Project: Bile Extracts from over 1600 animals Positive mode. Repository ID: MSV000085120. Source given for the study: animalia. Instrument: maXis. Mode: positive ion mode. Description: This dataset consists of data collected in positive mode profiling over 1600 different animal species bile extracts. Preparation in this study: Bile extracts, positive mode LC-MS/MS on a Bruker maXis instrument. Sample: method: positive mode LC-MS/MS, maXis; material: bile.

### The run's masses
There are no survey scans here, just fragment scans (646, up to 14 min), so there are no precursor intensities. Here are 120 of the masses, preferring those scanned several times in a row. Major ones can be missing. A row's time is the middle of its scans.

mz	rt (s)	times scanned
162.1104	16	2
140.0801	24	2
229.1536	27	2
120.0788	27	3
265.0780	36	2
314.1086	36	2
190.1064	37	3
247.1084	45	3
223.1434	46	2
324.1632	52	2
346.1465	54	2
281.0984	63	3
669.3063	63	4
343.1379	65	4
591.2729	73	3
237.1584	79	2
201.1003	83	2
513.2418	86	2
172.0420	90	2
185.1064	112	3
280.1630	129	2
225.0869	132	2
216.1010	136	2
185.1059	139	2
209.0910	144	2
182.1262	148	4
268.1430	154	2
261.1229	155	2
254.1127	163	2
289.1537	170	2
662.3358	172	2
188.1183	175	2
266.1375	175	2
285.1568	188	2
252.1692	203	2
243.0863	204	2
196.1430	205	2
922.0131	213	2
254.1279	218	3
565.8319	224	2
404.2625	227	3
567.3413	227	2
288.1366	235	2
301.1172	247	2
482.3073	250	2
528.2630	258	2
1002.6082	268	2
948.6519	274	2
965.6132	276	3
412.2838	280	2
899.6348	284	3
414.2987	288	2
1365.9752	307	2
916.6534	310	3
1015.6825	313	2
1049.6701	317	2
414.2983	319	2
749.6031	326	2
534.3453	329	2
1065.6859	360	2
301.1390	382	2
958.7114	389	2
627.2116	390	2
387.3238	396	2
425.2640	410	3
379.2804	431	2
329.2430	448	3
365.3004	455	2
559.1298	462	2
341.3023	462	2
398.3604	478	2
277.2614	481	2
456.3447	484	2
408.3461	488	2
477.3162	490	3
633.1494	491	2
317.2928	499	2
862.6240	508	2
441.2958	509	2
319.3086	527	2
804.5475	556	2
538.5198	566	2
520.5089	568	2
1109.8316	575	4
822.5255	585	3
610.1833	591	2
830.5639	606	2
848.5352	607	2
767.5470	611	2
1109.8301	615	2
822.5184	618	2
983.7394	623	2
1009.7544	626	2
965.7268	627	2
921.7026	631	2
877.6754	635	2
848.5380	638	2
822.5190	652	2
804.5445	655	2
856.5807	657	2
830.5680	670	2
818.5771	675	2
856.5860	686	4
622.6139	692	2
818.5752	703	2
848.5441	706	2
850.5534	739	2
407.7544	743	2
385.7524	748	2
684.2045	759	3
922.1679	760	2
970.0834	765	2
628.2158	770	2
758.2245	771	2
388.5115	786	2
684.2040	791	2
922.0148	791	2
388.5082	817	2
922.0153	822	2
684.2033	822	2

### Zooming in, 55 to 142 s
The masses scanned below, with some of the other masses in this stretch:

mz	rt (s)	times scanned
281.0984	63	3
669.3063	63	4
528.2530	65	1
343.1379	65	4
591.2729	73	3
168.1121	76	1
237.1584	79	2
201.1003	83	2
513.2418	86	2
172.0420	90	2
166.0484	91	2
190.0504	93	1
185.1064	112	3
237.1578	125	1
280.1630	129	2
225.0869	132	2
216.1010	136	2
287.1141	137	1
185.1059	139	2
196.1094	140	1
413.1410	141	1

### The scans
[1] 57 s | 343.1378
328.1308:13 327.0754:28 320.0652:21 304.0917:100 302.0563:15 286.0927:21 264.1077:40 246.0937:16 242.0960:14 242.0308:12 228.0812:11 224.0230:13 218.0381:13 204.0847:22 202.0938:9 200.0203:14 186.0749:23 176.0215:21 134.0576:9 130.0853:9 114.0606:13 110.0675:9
Ion formula probably C17H19N4O4+. A better scan would help confirm this.

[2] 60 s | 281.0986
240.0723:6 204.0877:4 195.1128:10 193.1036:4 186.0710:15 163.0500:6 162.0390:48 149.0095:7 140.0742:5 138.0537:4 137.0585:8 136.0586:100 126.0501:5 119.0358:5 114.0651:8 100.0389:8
C10H13N6O4+; most likely C10H12N6O4 as [M+H]+. No structure assigned. A better scan would help confirm this.
Possible structures for C10H12N6O4 [M+H]+ (probability): 3-hydroxy-2-(7H-purin-6-ylcarbamoylamino)butanoic acid, CC(O)C(NC(=O)Nc1ncnc2nc[nH]c12)C(=O)O, p=40% | other, p=60%

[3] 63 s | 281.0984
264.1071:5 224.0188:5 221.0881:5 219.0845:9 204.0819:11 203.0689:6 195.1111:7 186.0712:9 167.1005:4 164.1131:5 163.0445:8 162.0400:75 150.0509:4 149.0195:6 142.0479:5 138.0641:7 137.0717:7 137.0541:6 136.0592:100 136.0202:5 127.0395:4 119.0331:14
Tentatively 3-hydroxy-2-(7H-purin-6-ylcarbamoylamino)butanoic acid, CC(O)C(NC(=O)Nc1ncnc2nc[nH]c12)C(=O)O (C10H12N6O4, [M+H]+). A better scan would help confirm this.
Possible structures for C10H12N6O4 [M+H]+ (probability): 3-hydroxy-2-(7H-purin-6-ylcarbamoylamino)butanoic acid, CC(O)C(NC(=O)Nc1ncnc2nc[nH]c12)C(=O)O, p=50% | other, p=50%

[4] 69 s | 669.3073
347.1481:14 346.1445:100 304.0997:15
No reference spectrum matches. Formula candidates: C33H49O14+, score 0.12.

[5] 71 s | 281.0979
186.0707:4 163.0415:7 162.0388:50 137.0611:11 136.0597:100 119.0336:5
Tentatively 3-hydroxy-2-(7H-purin-6-ylcarbamoylamino)butanoic acid, CC(O)C(NC(=O)Nc1ncnc2nc[nH]c12)C(=O)O (C10H12N6O4, [M+H]+).
Possible structures for C10H12N6O4 [M+H]+ (probability): 3-hydroxy-2-(7H-purin-6-ylcarbamoylamino)butanoic acid, CC(O)C(NC(=O)Nc1ncnc2nc[nH]c12)C(=O)O, p=63% | other, p=37%

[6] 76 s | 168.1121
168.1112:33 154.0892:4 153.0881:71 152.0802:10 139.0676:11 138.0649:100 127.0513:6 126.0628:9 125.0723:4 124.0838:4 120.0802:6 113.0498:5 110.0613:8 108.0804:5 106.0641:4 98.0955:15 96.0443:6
C8H14N3O+; most likely C8H13N3O as [M+H]+. No structure assigned. A better scan would help confirm this.

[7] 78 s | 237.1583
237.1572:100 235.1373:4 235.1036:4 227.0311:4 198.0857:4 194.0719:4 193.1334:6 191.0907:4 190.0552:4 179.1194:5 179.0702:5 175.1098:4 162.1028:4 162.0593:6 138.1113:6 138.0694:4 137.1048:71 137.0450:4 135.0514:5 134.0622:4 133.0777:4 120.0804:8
Ion formula probably C13H21N2O2+. A better scan would help confirm this.

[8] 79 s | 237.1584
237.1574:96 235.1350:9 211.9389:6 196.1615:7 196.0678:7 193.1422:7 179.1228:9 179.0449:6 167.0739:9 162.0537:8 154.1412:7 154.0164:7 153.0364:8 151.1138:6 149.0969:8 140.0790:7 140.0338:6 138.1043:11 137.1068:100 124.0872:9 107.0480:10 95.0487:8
Ion formula probably C13H21N2O2+. A better scan would help confirm this.

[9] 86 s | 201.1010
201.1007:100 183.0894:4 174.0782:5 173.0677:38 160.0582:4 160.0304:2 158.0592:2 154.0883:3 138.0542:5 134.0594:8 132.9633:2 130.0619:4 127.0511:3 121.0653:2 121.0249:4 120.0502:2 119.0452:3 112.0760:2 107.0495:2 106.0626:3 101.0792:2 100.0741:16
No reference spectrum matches. No formula scored well. Mass differences fit H2O to 183.0894. Fragments with one fitting formula: 112.0760 C6H10NO+, 107.0495 C7H7O+.

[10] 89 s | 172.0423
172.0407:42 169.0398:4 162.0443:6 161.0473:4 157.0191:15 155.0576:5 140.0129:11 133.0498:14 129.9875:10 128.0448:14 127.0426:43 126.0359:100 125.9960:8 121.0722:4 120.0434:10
Peaks explained: 126.0359 C6H8NS+, 120.0434 C7H6NO+. C7H10NO2S+; most likely C7H9NO2S as [M+H]+. No structure assigned.

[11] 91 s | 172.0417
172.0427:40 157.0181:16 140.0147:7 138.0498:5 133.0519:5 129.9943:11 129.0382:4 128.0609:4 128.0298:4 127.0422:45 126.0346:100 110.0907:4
Composition C7H10NO2S+; not identified further. A better scan would help confirm this.

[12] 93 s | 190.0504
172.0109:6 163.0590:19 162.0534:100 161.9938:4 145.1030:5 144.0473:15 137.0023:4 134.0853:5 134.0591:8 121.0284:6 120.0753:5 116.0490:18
C10H8NO3+; most likely C10H7NO3 as [M+H]+. No structure assigned. A better scan would help confirm this.
Possible structures for C10H7NO3 [M+H]+ (probability): Kynurenic acid, O=C(O)c1cc(=O)c2ccccc2[nH]1, p=23% | 8-hydroxy-2-quinolinecarboxylic acid, O=C(O)c1ccc2cccc(O)c2n1, p=6% | other, p=71%

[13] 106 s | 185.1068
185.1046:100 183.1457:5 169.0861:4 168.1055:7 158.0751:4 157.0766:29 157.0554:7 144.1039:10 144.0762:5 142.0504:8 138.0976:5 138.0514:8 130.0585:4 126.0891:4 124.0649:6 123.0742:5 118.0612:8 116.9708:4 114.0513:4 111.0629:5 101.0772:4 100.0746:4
Composition C12H13N2+; not identified further. A better scan would help confirm this.

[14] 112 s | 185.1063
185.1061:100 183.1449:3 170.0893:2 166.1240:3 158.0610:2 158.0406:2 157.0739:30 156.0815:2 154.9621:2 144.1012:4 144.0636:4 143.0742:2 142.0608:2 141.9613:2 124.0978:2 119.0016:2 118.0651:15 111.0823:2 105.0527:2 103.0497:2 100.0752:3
Assigned product ions: 157.0739 C10H9N2+, 118.0651 C8H8N+. C12H13N2+; most likely C12H12N2 as [M+H]+. No structure assigned.

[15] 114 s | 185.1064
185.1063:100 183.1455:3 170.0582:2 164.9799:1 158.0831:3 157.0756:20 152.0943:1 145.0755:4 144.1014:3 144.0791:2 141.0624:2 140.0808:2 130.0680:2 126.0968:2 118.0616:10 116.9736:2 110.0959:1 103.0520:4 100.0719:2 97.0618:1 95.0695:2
C12H13N2+; most likely C12H12N2 as [M+H]+. No structure assigned.

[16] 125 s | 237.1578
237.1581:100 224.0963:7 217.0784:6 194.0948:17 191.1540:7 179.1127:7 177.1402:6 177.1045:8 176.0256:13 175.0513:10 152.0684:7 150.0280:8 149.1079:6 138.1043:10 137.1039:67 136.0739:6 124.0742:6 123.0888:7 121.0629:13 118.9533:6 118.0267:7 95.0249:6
Ion formula probably C13H21N2O2+. A better scan would help confirm this.

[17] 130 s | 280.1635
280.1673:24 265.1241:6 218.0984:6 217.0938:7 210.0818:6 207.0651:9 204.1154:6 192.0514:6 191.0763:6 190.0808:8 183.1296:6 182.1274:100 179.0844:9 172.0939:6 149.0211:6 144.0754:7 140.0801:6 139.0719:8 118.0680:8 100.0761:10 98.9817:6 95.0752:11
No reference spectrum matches. No formula scored well. Fragments with one fitting formula: 100.0761 C5H10NO+.

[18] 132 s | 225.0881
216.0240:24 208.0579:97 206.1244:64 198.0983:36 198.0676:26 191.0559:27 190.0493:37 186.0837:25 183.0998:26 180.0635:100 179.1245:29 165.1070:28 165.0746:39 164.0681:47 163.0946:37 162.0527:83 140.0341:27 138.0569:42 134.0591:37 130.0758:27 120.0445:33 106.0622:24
Composition C10H13N2O4+; not identified further. A better scan would help confirm this. Some main peaks are unassigned, so the spectrum may be mixed.

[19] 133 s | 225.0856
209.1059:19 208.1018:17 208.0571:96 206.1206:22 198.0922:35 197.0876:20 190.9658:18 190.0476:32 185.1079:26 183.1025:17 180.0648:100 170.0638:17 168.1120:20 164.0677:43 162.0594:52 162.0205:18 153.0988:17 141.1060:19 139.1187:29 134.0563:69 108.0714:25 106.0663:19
Assigned product ions: 190.0476 C10H8NO3+, 180.0648 C9H10NO3+. Composition C10H13N2O4+; not identified further. Some main peaks are unassigned, so the spectrum may be mixed.

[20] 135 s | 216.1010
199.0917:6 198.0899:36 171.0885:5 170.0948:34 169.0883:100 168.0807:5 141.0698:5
Fragments: 198.0899 C13H12NO+, 170.0948 C12H12N+, 141.0698 C11H9+. C13H14NO2+; most likely C13H13NO2 as [M+H]+. No structure assigned.

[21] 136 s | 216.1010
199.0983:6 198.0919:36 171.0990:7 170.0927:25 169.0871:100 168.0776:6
C13H14NO2+; most likely C13H13NO2 as [M+H]+. No structure assigned.

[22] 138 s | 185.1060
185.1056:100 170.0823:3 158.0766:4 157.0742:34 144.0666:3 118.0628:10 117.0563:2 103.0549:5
Ion formula probably C12H13N2+. A better scan would help confirm this.

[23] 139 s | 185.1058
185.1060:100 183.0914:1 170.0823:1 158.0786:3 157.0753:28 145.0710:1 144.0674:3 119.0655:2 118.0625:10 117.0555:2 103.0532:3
C12H13N2+; most likely C12H12N2 as [M+H]+. No structure assigned.
Possible structures (probability): 2-phenyl-1,5,6,7-tetrahydropyrrolo[1,2-a]imidazol-4-ium, c1ccc(-c2c[n+]3c([nH]2)CCC3)cc1 as [M+H]+, p=12% | 5-phenyl-2-prop-2-enyl-1H-imidazole, C=CCc1ncc(-c2ccccc2)[nH]1 as [M+H]+, p=4% | other, p=84%

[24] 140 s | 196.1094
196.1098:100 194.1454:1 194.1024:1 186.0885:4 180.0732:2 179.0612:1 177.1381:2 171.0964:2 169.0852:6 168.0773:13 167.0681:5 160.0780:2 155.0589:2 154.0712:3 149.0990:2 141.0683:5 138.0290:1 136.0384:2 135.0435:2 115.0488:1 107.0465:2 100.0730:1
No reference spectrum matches. Formula candidates: C7H19NO3P+, score 0.37. Mass differences fit C2H4 to 168.0773.

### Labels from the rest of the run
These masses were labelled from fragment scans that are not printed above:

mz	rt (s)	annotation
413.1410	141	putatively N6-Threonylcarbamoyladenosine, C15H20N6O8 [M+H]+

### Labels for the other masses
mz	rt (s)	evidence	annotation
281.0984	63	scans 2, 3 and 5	tentatively 3-hydroxy-2-(7H-purin-6-ylcarbamoylamino)butanoic acid, C10H12N6O4 [M+H]+
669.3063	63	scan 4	unassigned
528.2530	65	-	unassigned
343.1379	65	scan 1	tentatively C17H19N4O4+
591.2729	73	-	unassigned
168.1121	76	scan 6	probably C8H13N3O [M+H]+
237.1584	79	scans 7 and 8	tentatively C13H21N2O2+
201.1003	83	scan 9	unassigned
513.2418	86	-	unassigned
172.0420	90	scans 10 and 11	probably C7H9NO2S [M+H]+
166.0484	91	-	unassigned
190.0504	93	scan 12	probably C10H7NO3 [M+H]+
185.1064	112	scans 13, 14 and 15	probably C12H12N2 [M+H]+
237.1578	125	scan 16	tentatively C13H21N2O2+
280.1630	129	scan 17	unassigned
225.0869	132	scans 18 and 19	probably C10H13N2O4+ (the spectrum may be mixed)
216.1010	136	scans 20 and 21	probably C13H13NO2 [M+H]+
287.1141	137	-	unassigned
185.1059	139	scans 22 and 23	probably C12H12N2 [M+H]+
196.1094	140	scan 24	unassigned